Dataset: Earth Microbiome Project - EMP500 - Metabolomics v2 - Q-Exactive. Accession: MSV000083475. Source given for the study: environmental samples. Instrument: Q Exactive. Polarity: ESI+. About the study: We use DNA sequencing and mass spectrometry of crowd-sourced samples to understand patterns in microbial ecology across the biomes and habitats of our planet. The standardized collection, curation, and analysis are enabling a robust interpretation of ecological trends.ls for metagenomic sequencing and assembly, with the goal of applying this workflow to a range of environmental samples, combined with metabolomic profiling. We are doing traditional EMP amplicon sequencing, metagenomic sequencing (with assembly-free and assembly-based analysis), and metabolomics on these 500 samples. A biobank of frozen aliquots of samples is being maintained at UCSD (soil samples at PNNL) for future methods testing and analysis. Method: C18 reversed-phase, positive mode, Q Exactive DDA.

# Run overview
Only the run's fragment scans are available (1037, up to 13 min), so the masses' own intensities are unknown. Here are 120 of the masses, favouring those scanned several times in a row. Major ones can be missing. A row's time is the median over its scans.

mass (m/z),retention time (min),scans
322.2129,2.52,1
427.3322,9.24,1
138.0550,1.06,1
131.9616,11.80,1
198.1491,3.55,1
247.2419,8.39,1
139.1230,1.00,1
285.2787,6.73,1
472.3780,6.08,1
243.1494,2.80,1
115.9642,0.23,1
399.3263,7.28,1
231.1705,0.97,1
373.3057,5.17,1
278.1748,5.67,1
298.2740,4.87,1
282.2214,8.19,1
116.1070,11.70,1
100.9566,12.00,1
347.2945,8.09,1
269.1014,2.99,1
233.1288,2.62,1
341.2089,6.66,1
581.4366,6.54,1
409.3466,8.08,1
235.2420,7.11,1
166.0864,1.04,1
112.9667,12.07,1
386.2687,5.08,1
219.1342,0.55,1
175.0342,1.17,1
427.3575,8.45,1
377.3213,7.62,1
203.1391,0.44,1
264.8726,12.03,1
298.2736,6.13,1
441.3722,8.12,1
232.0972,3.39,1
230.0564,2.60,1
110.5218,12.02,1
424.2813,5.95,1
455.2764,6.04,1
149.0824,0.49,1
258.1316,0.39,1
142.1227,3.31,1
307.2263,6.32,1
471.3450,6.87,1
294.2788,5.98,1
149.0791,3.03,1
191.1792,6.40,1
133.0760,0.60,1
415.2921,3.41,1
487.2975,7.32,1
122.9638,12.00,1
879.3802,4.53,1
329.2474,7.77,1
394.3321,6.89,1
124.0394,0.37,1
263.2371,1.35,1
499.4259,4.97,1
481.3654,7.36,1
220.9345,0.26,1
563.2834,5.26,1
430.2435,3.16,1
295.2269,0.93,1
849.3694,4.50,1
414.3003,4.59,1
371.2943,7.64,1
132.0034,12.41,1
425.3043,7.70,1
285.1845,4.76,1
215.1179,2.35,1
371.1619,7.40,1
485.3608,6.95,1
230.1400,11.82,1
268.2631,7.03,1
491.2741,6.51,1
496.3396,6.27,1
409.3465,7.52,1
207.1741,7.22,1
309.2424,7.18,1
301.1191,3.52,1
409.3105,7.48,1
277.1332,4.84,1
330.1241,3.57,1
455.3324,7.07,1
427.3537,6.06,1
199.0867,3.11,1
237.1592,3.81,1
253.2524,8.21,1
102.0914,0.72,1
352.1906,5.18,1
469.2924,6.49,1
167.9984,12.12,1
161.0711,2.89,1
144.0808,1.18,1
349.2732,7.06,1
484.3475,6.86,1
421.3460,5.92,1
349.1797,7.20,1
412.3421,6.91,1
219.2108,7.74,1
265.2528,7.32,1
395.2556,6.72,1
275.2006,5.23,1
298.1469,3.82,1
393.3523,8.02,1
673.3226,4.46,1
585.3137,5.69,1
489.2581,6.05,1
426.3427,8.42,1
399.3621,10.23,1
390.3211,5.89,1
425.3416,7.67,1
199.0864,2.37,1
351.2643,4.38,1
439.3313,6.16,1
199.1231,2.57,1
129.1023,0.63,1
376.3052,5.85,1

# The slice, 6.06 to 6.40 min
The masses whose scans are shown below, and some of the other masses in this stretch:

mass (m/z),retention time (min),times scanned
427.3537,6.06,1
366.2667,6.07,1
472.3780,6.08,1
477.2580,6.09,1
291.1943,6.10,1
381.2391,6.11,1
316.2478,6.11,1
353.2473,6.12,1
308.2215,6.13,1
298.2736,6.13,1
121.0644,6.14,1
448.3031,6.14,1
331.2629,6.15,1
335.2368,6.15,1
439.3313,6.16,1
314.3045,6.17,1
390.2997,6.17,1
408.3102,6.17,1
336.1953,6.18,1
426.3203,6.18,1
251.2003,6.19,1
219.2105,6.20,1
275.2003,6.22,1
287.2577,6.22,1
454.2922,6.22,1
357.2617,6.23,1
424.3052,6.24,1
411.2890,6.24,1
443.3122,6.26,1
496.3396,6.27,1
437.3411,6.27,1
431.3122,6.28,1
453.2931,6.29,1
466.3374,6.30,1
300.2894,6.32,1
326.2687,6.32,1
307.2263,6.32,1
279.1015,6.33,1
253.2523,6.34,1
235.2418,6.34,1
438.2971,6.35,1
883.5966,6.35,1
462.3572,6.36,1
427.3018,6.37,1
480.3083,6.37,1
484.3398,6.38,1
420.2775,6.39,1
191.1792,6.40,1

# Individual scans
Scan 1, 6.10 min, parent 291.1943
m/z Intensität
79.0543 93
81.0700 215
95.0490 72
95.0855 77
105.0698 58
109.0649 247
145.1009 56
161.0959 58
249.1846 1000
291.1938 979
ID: Ion formula probably C18H27O3+. A better scan would help confirm this.
Peak assignments:
m/z 79.0543 C6H7+
m/z 81.0700 C6H9+
m/z 95.0490 C6H7O+
m/z 95.0855 C7H11+
m/z 105.0698 C8H9+
m/z 109.0649 C7H9O+
m/z 145.1009 C11H13+
m/z 161.0959 C11H13O+
m/z 249.1846 C16H25O2+ (loss of C2H2O)
m/z 291.1938 precursor

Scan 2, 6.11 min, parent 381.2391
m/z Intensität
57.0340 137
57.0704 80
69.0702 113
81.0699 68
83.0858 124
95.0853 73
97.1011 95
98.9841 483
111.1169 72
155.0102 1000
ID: Ion formula probably C18H38O6P+.
Peak assignments:
m/z 57.0340 C3H5O+
m/z 57.0704 C4H9+
m/z 69.0702 C5H9+
m/z 81.0699 C6H9+
m/z 83.0858 C6H11+
m/z 95.0853 C7H11+
m/z 97.1011 C7H13+
m/z 98.9841 H4O4P+
m/z 111.1169 C8H15+
m/z 155.0102 C3H8O5P+

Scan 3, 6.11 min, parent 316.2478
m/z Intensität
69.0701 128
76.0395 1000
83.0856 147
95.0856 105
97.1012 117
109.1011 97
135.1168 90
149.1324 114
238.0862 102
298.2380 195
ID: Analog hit: 3-hydroxytetradecanoyl glycine | CCCCCCCCCCCC(O)CC(=O)NCC(=O)O | [M+H]+ | delta +14.0157 | +CH2. (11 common, 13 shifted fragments) So [M+H]+ of C17H33NO4. Likely change: one more CH2 (methylated form or homolog).
Peak assignments:
m/z 69.0701 C5H9+
m/z 76.0395 C2H6NO2+
m/z 83.0856 C6H11+
m/z 95.0856 C7H11+
m/z 97.1012 C7H13+
m/z 109.1011 C8H13+
m/z 135.1168 C10H15+
m/z 149.1324 C11H17+
m/z 298.2380 C17H32NO3+ (loss of H2O)

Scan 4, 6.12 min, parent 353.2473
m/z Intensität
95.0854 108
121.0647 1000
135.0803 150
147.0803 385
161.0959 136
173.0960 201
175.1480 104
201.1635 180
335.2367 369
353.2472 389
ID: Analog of 17alpha-Ethinylestradiol-3-methylether (C#CC1(O)CCC2C3CCc4cc(OC)ccc4C3CCC21C); mass difference +42.0470, +C3H6. (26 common, 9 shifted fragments) Ion C24H33O2+, neutral C24H32O2. The formula is firmer than the structure.
Peak assignments:
m/z 95.0854 C7H11+
m/z 121.0647 C8H9O+
m/z 135.0803 C9H11O+
m/z 147.0803 C10H11O+
m/z 161.0959 C11H13O+
m/z 173.0960 C12H13O+
m/z 175.1480 C13H19+
m/z 201.1635 C15H21+
m/z 335.2367 C24H31O+ (loss of H2O)
m/z 353.2472 precursor

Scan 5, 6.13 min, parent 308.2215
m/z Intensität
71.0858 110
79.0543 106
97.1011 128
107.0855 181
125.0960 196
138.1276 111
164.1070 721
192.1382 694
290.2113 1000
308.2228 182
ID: C18H30NO3+; most likely C18H29NO3 as [M+H]+. No structure assigned.
Chance of each structure for C18H29NO3 [M+H]+:
CCCCCc1ccc(C(=O)CCCCCCCC(=O)O)[nH]1 (in silico), p=0.19
none of these, p=0.81
Peak assignments:
m/z 71.0858 C5H11+
m/z 79.0543 C6H7+
m/z 97.1011 C7H13+
m/z 107.0855 C8H11+
m/z 125.0960 C8H13O+
m/z 138.1276 C9H16N+
m/z 164.1070 C10H14NO+
m/z 192.1382 C12H18NO+
m/z 290.2113 C18H28NO2+ (loss of H2O)
m/z 308.2228 precursor

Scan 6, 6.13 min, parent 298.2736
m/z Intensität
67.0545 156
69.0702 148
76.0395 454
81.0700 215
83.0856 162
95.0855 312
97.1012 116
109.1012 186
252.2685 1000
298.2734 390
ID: C18H36NO2+; most likely C18H35NO2 as [M+H]+. No structure assigned.
Chance of each structure for C18H35NO2 [M+H]+:
2-aminooctadec-9-enoic acid, CCCCCCCCC=CCCCCCCC(N)C(=O)O, p=0.34
6-dodecylpiperidine-2-carboxylic acid, CCCCCCCCCCCCC1CCCC(C(=O)O)N1, p=0.06
none of these, p=0.60
Peak assignments:
m/z 67.0545 C5H7+
m/z 69.0702 C5H9+
m/z 76.0395 C2H6NO2+
m/z 81.0700 C6H9+
m/z 83.0856 C6H11+
m/z 95.0855 C7H11+
m/z 97.1012 C7H13+
m/z 109.1012 C8H13+
m/z 252.2685 C17H34N+ (loss of CH2O2)
m/z 298.2734 precursor

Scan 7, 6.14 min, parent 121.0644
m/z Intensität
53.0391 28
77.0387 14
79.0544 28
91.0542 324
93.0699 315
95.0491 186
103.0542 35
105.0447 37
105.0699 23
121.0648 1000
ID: Ion formula C8H9O+; adduct and structure open.
Peak assignments:
m/z 53.0391 C4H5+ (loss of C4H4O)
m/z 77.0387 C6H5+ (loss of C2H4O)
m/z 79.0544 C6H7+ (loss of C2H2O)
m/z 91.0542 C7H7+ (loss of CH2O)
m/z 93.0699 C7H9+ (loss of CO)
m/z 95.0491 C6H7O+ (loss of C2H2)
m/z 103.0542 C8H7+ (loss of H2O)
m/z 121.0648 precursor

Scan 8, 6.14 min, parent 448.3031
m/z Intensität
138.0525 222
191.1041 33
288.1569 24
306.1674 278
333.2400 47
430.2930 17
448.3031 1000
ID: Ion formula probably C24H43NNaO5+.
Peak assignments:
m/z 138.0525 C5H9NNaO2+
m/z 191.1041 C10H16NaO2+
m/z 288.1569 C15H23NNaO3+
m/z 306.1674 C15H25NNaO4+
m/z 333.2400 C19H34NaO3+
m/z 430.2930 C24H41NNaO4+ (loss of H2O)
m/z 448.3031 precursor

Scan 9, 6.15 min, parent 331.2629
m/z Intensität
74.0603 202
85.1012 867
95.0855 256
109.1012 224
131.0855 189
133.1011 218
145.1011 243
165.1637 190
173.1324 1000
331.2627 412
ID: Ion formula C22H35O2+; adduct and structure open.
Peak assignments:
m/z 85.1012 C6H13+
m/z 95.0855 C7H11+
m/z 109.1012 C8H13+
m/z 131.0855 C10H11+
m/z 133.1011 C10H13+
m/z 145.1011 C11H13+
m/z 165.1637 C12H21+
m/z 173.1324 C13H17+
m/z 331.2627 precursor

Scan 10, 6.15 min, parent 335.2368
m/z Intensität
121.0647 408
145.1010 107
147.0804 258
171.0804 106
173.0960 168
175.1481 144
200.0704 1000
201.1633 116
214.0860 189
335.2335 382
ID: Ion formula probably C24H31O+.
Peak assignments:
m/z 121.0647 C8H9O+
m/z 145.1010 C11H13+
m/z 147.0804 C10H11O+
m/z 171.0804 C12H11O+
m/z 173.0960 C12H13O+
m/z 175.1481 C13H19+
m/z 201.1633 C15H21+
m/z 335.2335 precursor

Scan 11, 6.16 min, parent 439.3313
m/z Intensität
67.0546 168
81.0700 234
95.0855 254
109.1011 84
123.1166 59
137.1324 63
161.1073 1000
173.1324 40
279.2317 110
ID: Ion formula probably C28H43N2O2+.
Peak assignments:
m/z 67.0546 C5H7+
m/z 81.0700 C6H9+
m/z 95.0855 C7H11+
m/z 109.1011 C8H13+
m/z 123.1166 C9H15+
m/z 137.1324 C10H17+
m/z 161.1073 C10H13N2+
m/z 173.1324 C13H17+
m/z 279.2317 C18H31O2+

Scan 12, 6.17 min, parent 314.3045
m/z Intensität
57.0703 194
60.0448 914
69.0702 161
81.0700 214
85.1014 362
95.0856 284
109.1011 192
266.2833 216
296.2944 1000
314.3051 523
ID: C19H40NO2+; most likely C19H39NO2 as [M+H]+. No structure assigned.
Peak assignments:
m/z 57.0703 C4H9+
m/z 60.0448 C2H6NO+
m/z 69.0702 C5H9+
m/z 81.0700 C6H9+
m/z 85.1014 C6H13+
m/z 95.0856 C7H11+
m/z 109.1011 C8H13+
m/z 266.2833 C18H36N+ (loss of CH4O2)
m/z 296.2944 C19H38NO+ (loss of H2O)
m/z 314.3051 precursor

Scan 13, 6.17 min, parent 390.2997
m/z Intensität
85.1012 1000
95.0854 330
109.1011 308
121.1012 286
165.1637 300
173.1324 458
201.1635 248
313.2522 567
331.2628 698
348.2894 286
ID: Ion formula C24H40NO3+; adduct and structure open.
Peak assignments:
m/z 85.1012 C6H13+
m/z 95.0854 C7H11+
m/z 109.1011 C8H13+
m/z 121.1012 C9H13+
m/z 165.1637 C12H21+
m/z 173.1324 C13H17+
m/z 201.1635 C15H21+
m/z 313.2522 C22H33O+ (loss of C2H7NO2)
m/z 331.2628 C22H35O2+ (loss of C2H5NO)
m/z 348.2894 C22H38NO2+ (loss of C2H2O)

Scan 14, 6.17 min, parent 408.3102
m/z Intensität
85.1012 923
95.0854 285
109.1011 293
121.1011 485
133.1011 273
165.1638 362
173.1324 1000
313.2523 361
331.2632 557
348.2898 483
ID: Ion formula C24H42NO4+; adduct and structure open.
Peak assignments:
m/z 85.1012 C6H13+
m/z 95.0854 C7H11+
m/z 109.1011 C8H13+
m/z 121.1011 C9H13+
m/z 133.1011 C10H13+
m/z 165.1638 C12H21+
m/z 173.1324 C13H17+
m/z 313.2523 C22H33O+
m/z 331.2632 C22H35O2+ (loss of C2H7NO2)
m/z 348.2898 C22H38NO2+ (loss of C2H4O2)

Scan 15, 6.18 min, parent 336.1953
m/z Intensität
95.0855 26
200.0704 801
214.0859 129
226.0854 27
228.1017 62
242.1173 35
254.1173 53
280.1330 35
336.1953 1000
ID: [M+H]+ of C22H25NO2; best candidate, uncertain: CC=CC1Oc2c(-c3ccccc3)c[nH]c(=O)c2C2C(C)CCCC12.
Chance of each structure for C22H25NO2 [M+H]+:
CC=CC1Oc2c(-c3ccccc3)c[nH]c(=O)c2C2C(C)CCCC12, p=0.59
CC1CCCC2C=CC(C)C3(C(=O)NC=C(c4ccccc4)C3=O)C12, p=0.03
none of these, p=0.38
Peak assignments:
m/z 200.0704 C12H10NO2+
m/z 214.0859 C13H12NO2+
m/z 228.1017 C14H14NO2+
m/z 242.1173 C15H16NO2+ (loss of C7H10)
m/z 254.1173 C16H16NO2+ (loss of C6H10)
m/z 280.1330 C18H18NO2+ (loss of C4H8)
m/z 336.1953 precursor

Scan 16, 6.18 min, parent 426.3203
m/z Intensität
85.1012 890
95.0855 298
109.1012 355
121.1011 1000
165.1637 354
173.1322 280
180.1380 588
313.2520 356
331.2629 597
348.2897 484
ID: Ion formula probably C24H44NO5+.
Peak assignments:
m/z 85.1012 C6H13+
m/z 95.0855 C7H11+
m/z 109.1012 C8H13+
m/z 121.1011 C9H13+
m/z 165.1637 C12H21+
m/z 173.1322 C13H17+
m/z 180.1380 C11H18NO+
m/z 313.2520 C22H33O+
m/z 331.2629 C22H35O2+
m/z 348.2897 C22H38NO2+ (loss of C2H6O3)

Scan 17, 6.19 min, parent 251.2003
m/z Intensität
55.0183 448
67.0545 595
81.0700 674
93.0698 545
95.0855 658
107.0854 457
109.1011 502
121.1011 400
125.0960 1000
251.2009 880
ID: Ion formula C16H27O2+; adduct and structure open.
Peak assignments:
m/z 55.0183 C3H3O+
m/z 67.0545 C5H7+
m/z 81.0700 C6H9+
m/z 93.0698 C7H9+
m/z 95.0855 C7H11+
m/z 107.0854 C8H11+
m/z 109.1011 C8H13+
m/z 121.1011 C9H13+
m/z 125.0960 C8H13O+
m/z 251.2009 precursor

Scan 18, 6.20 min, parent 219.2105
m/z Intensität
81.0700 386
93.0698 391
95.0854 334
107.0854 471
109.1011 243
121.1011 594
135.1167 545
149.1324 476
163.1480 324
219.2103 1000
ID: Ion formula C16H27+; adduct and structure open.
Peak assignments:
m/z 81.0700 C6H9+
m/z 93.0698 C7H9+
m/z 95.0854 C7H11+
m/z 107.0854 C8H11+
m/z 109.1011 C8H13+
m/z 121.1011 C9H13+ (loss of C7H14)
m/z 135.1167 C10H15+ (loss of C6H12)
m/z 149.1324 C11H17+ (loss of C5H10)
m/z 163.1480 C12H19+ (loss of C4H8)
m/z 219.2103 precursor

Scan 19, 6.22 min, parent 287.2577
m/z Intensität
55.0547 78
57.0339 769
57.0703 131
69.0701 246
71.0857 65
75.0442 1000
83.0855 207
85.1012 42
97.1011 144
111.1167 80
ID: C17H35O3+; most likely C17H34O3 as [M+H]+. No structure assigned.
Peak assignments:
m/z 55.0547 C4H7+
m/z 57.0339 C3H5O+
m/z 57.0703 C4H9+
m/z 69.0701 C5H9+
m/z 71.0857 C5H11+
m/z 75.0442 C3H7O2+
m/z 83.0855 C6H11+
m/z 85.1012 C6H13+
m/z 97.1011 C7H13+
m/z 111.1167 C8H15+

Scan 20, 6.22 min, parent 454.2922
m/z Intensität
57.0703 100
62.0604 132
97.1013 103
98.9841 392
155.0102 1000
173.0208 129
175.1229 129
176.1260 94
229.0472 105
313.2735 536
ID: Lipid: LPE 16:0 (C21H44NO7P, [M+H]+). Branching and the place of the chain on the backbone are not determined.
Peak assignments:
m/z 57.0703 C4H9+
m/z 62.0604 C2H8NO+
m/z 97.1013 C7H13+
m/z 98.9841 H4O4P+
m/z 155.0102 C3H8O5P+
m/z 173.0208 C3H10O6P+
m/z 229.0472 C6H14O7P+
m/z 313.2735 C19H37O3+

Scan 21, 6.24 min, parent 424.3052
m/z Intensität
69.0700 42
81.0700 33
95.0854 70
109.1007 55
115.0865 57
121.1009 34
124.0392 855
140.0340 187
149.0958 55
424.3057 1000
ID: Ion formula probably C24H42NO5+. A better scan would help confirm this.
Peak assignments:
m/z 69.0700 C5H9+
m/z 95.0854 C7H11+
m/z 109.1007 C8H13+
m/z 121.1009 C9H13+
m/z 124.0392 C6H6NO2+
m/z 140.0340 C6H6NO3+
m/z 149.0958 C10H13O+
m/z 424.3057 precursor

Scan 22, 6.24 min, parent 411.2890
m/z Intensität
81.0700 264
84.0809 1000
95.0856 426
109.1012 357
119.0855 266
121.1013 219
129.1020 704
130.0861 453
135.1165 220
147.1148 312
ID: Formula candidates: C19H43N2O5S+ 0.79. If right, neutral C19H42N2O5S, [M+H]+. Under C19H43N2O5S+: assigned ions: 135.1165 C10H15+, 130.0861 C6H12NO2+, 129.1020 C6H13N2O+, 121.1013 C9H13+, 119.0855 C9H11+, 109.1012 C8H13+, 95.0856 C7H11+, 84.0809 C5H10N+, 81.0700 C6H9+. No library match.

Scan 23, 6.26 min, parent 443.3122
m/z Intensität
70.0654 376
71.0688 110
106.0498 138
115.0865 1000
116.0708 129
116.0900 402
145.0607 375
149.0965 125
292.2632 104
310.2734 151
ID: C23H43N2O6+; most likely C23H42N2O6 as [M+H]+. No structure assigned. Class: Carboxylic acids and derivatives. A better scan would help confirm this.
Peak assignments:
m/z 70.0654 C4H8N+
m/z 106.0498 C3H8NO3+
m/z 115.0865 C5H11N2O+
m/z 116.0708 C5H10NO2+
m/z 145.0607 C5H9N2O3+
m/z 149.0965 C10H13O+
m/z 292.2632 C19H34NO+
m/z 310.2734 C19H36NO2+

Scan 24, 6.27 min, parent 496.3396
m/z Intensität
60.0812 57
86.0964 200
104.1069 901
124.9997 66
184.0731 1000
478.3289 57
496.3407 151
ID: Fragments are those of a lysophosphatidylcholine. Mass fits LPC 16:0, C24H50NO7P, as [M+H]+.
Peak assignments:
m/z 60.0812 C3H10N+
m/z 86.0964 C5H12N+
m/z 104.1069 C5H14NO+
m/z 124.9997 C2H6O4P+
m/z 184.0731 C5H15NO4P+
m/z 478.3289 C24H49NO6P+ (loss of H2O)
m/z 496.3407 precursor

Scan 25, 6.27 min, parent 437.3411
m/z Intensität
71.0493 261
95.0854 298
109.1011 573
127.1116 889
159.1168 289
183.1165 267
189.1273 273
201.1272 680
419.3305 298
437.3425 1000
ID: Ion formula C30H45O2+; adduct and structure open.
Peak assignments:
m/z 71.0493 C4H7O+
m/z 95.0854 C7H11+
m/z 109.1011 C8H13+
m/z 127.1116 C8H15O+
m/z 159.1168 C12H15+
m/z 183.1165 C14H15+
m/z 189.1273 C13H17O+
m/z 201.1272 C14H17O+
m/z 419.3305 C30H43O+ (loss of H2O)
m/z 437.3425 precursor

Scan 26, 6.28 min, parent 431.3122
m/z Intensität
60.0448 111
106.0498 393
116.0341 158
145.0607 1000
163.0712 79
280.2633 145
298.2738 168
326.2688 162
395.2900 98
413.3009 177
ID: C22H43N2O6+; most likely C22H42N2O6 as [M+H]+. No structure assigned. Class: Carboxylic acids and derivatives.
Peak assignments:
m/z 60.0448 C2H6NO+
m/z 106.0498 C3H8NO3+
m/z 116.0341 C4H6NO3+
m/z 145.0607 C5H9N2O3+
m/z 163.0712 C5H11N2O4+
m/z 280.2633 C18H34NO+
m/z 298.2738 C18H36NO2+
m/z 326.2688 C19H36NO3+
m/z 395.2900 C22H39N2O4+ (loss of 2 H2O)
m/z 413.3009 C22H41N2O5+ (loss of H2O)

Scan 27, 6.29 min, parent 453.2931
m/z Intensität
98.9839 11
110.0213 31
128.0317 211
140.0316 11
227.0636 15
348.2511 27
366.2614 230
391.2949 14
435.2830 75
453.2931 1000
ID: Comes out with scan 26, and the two masses fit one molecule, C22H42N2O6, as [M+H]+ there and [M+Na]+ here. The ion is then C22H42N2NaO6+.
Chance of each structure for C22H42N2O6 [M+Na]+:
N-3-hydroxy-13-methyl-hexadecanoyl glycyl-serine, CC(C)CCCCCCCCCCCC(O)CC(=O)NCC(=O)NC(CO)C(=O)O, p=0.44
CCCCCCCCCCCCCCC(O)CC(=O)NCC(=O)NC(CO)C(=O)O (in silico), p=0.05
none of these, p=0.51
Peak assignments:
m/z 110.0213 C3H5NNaO2+
m/z 128.0317 C3H7NNaO3+
m/z 140.0316 C4H7NNaO3+
m/z 227.0636 C7H12N2NaO5+
m/z 348.2511 C19H35NNaO3+
m/z 366.2614 C19H37NNaO4+ (loss of C3H5NO2)
m/z 435.2830 C22H40N2NaO5+ (loss of H2O)
m/z 453.2931 precursor

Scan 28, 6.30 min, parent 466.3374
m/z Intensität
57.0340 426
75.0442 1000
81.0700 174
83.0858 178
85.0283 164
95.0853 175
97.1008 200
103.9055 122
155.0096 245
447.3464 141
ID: Ion formula probably C23H48NO8+.
Peak assignments:
m/z 57.0340 C3H5O+
m/z 75.0442 C3H7O2+
m/z 81.0700 C6H9+
m/z 83.0858 C6H11+
m/z 85.0283 C4H5O2+
m/z 95.0853 C7H11+
m/z 97.1008 C7H13+

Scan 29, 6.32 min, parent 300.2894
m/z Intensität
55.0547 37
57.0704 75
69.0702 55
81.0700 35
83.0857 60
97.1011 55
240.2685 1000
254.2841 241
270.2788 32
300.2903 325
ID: C18H38NO2+; most likely C18H37NO2 as [M+H]+. No structure assigned.
Peak assignments:
m/z 57.0704 C4H9+
m/z 69.0702 C5H9+
m/z 83.0857 C6H11+
m/z 97.1011 C7H13+
m/z 240.2685 C16H34N+ (loss of C2H4O2)
m/z 254.2841 C17H36N+ (loss of CH2O2)
m/z 300.2903 precursor

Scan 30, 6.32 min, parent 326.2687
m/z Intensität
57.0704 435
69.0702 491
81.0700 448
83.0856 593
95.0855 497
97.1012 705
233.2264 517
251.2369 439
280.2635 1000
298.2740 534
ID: Ion formula C19H36NO3+; adduct and structure open.
Peak assignments:
m/z 57.0704 C4H9+
m/z 69.0702 C5H9+
m/z 81.0700 C6H9+
m/z 83.0856 C6H11+
m/z 95.0855 C7H11+
m/z 97.1012 C7H13+
m/z 233.2264 C17H29+ (loss of C2H7NO3)
m/z 251.2369 C17H31O+ (loss of C2H5NO2)
m/z 280.2635 C18H34NO+ (loss of CH2O2)
m/z 298.2740 C18H36NO2+ (loss of CO)

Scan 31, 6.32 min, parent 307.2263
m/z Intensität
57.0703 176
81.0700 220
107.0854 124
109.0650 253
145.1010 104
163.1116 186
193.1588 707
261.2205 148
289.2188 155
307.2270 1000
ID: Ion formula C19H31O3+; adduct and structure open.
Peak assignments:
m/z 57.0703 C4H9+
m/z 81.0700 C6H9+
m/z 107.0854 C8H11+
m/z 109.0650 C7H9O+
m/z 145.1010 C11H13+
m/z 163.1116 C11H15O+
m/z 193.1588 C13H21O+
m/z 261.2205 C18H29O+ (loss of CH2O2)
m/z 307.2270 precursor

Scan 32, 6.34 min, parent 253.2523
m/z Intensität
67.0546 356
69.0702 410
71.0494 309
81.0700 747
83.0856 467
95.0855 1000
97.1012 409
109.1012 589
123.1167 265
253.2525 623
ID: Ion formula C17H33O+; adduct and structure open.
Peak assignments:
m/z 67.0546 C5H7+
m/z 69.0702 C5H9+
m/z 71.0494 C4H7O+
m/z 81.0700 C6H9+
m/z 83.0856 C6H11+
m/z 95.0855 C7H11+
m/z 97.1012 C7H13+
m/z 109.1012 C8H13+
m/z 123.1167 C9H15+
m/z 253.2525 precursor

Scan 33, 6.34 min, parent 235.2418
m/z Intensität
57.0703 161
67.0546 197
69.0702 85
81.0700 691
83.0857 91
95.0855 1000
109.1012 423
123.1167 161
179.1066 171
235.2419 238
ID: Ion formula C17H31+; adduct and structure open.
Chance of each structure:
heptadeca-8,10-dien-7-ol, CCCCCCC=CC=CC(O)CCCCCC as [M+H-H2O]+, p=0.10
heptadeca-9,11-dien-8-ol, CCCCCC=CC=CC(O)CCCCCCC as [M+H-H2O]+, p=0.10
heptadeca-7,9-dien-6-ol, CCCCCCCC=CC=CC(O)CCCCC as [M+H-H2O]+, p=0.10
3Z,6Z,9Z-Heptadecatriene, CCC=CCC=CCC=CCCCCCCC as [M+H]+, p=0.08
none of these, p=0.62
Peak assignments:
m/z 57.0703 C4H9+
m/z 67.0546 C5H7+
m/z 69.0702 C5H9+
m/z 81.0700 C6H9+
m/z 83.0857 C6H11+
m/z 95.0855 C7H11+
m/z 109.1012 C8H13+
m/z 123.1167 C9H15+
m/z 235.2419 precursor

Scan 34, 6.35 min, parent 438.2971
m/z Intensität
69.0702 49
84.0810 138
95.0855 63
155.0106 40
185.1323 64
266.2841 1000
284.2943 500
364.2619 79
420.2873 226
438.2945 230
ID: [M+H]+ of C21H44NO6P. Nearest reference: LPE O-16:1; the fit is partial.
Peak assignments:
m/z 84.0810 C5H10N+
m/z 95.0855 C7H11+
m/z 155.0106 C3H8O5P+
m/z 266.2841 C18H36N+
m/z 284.2943 C18H38NO+
m/z 364.2619 C18H39NO4P+ (loss of C3H6O2)
m/z 420.2873 C21H43NO5P+ (loss of H2O)
m/z 438.2945 precursor

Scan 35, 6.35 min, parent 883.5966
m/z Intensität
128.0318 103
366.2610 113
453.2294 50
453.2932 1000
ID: Elutes with scan 26, and together they fit one molecule, C22H42N2O6, as [M+H]+ there and [2M+Na]+ here. So this ion is probably C44H84N4NaO12+.
Peak assignments:
m/z 128.0318 C3H7NNaO3+

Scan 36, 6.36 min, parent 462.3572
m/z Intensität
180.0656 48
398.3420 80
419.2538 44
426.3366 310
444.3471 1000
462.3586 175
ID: Ion formula C28H48NO4+; adduct and structure open.
Peak assignments:
m/z 180.0656 C9H10NO3+
m/z 398.3420 C27H44NO+ (loss of CH2O2 + H2O)
m/z 426.3366 C28H44NO2+ (loss of 2 H2O)
m/z 444.3471 C28H46NO3+ (loss of H2O)
m/z 462.3586 precursor

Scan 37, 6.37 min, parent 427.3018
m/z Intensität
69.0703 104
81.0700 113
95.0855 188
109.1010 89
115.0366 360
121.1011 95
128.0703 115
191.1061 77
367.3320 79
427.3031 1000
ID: Fragments with one fitting formula: 128.0703 C6H10NO2+, 121.1011 C9H13+, 109.1010 C8H13+, 95.0855 C7H11+, 81.0700 C6H9+, 69.0703 C5H9+. No confident formula. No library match.

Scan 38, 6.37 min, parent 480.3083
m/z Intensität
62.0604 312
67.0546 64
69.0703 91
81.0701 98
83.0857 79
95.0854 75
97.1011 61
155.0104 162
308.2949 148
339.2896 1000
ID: lysophosphatidylethanolamine; LPE 18:1; C23H46NO7P; [M+H]+.
Peak assignments:
m/z 62.0604 C2H8NO+
m/z 67.0546 C5H7+
m/z 69.0703 C5H9+
m/z 81.0701 C6H9+
m/z 83.0857 C6H11+
m/z 95.0854 C7H11+
m/z 97.1011 C7H13+
m/z 155.0104 C3H8O5P+
m/z 308.2949 C20H38NO+
m/z 339.2896 C21H39O3+

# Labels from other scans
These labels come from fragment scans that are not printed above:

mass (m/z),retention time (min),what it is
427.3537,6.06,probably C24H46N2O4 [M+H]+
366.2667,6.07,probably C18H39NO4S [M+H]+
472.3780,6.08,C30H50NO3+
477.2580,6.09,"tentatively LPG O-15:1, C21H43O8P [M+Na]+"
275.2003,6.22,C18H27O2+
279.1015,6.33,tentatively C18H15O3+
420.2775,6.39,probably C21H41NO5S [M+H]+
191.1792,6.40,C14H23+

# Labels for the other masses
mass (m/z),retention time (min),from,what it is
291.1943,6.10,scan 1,tentatively C18H27O3+
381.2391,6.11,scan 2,tentatively C18H38O6P+
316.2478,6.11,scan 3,probably C17H33NO4 [M+H]+
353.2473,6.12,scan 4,C24H33O2+
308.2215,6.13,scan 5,probably C18H29NO3 [M+H]+
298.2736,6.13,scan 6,probably C18H35NO2 [M+H]+
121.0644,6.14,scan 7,C8H9O+
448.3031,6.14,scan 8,tentatively C24H43NNaO5+
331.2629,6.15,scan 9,C22H35O2+
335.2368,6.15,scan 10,tentatively C24H31O+
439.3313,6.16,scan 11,tentatively C28H43N2O2+
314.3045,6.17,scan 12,probably C19H39NO2 [M+H]+
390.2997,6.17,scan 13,C24H40NO3+
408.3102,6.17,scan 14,C24H42NO4+
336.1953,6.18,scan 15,"tentatively CC=CC1Oc2c(-c3ccccc3)c[nH]c(=O)c2C2C(C)CCCC12, C22H25NO2 [M+H]+"
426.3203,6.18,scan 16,tentatively C24H44NO5+
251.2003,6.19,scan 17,C16H27O2+
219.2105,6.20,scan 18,C16H27+
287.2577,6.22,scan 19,probably C17H34O3 [M+H]+
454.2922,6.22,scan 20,"LPE 16:0, C21H44NO7P [M+H]+"
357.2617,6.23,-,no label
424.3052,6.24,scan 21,tentatively C24H42NO5+
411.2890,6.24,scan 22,no label
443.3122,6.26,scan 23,probably C23H42N2O6 [M+H]+
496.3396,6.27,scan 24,"LPC 16:0, C24H50NO7P [M+H]+"
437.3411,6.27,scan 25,C30H45O2+
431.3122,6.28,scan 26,probably C22H42N2O6 [M+H]+
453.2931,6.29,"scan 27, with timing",probably [M+Na]+ of the molecule that gives 431.3122 (C22H42N2O6)
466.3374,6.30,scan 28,tentatively C23H48NO8+
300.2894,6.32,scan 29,probably C18H37NO2 [M+H]+
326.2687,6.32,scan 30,C19H36NO3+
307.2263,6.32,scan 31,C19H31O3+
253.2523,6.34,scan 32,C17H33O+
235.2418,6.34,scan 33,C17H31+
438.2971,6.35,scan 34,"tentatively LPE O-16:1 or an isomer, C21H44NO6P [M+H]+"
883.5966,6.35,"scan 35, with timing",probably [2M+Na]+ of the molecule that gives 431.3122 (C22H42N2O6)
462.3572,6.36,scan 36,C28H48NO4+
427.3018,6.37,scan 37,no label
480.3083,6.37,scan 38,"LPE 18:1, C23H46NO7P [M+H]+"
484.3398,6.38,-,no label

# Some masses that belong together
- At 6.28 min, 3 masses probably come from one molecule, C22H42N2O6: 431.3122 [M+H]+, 453.2931 [M+Na]+ and 883.5966 [2M+Na]+.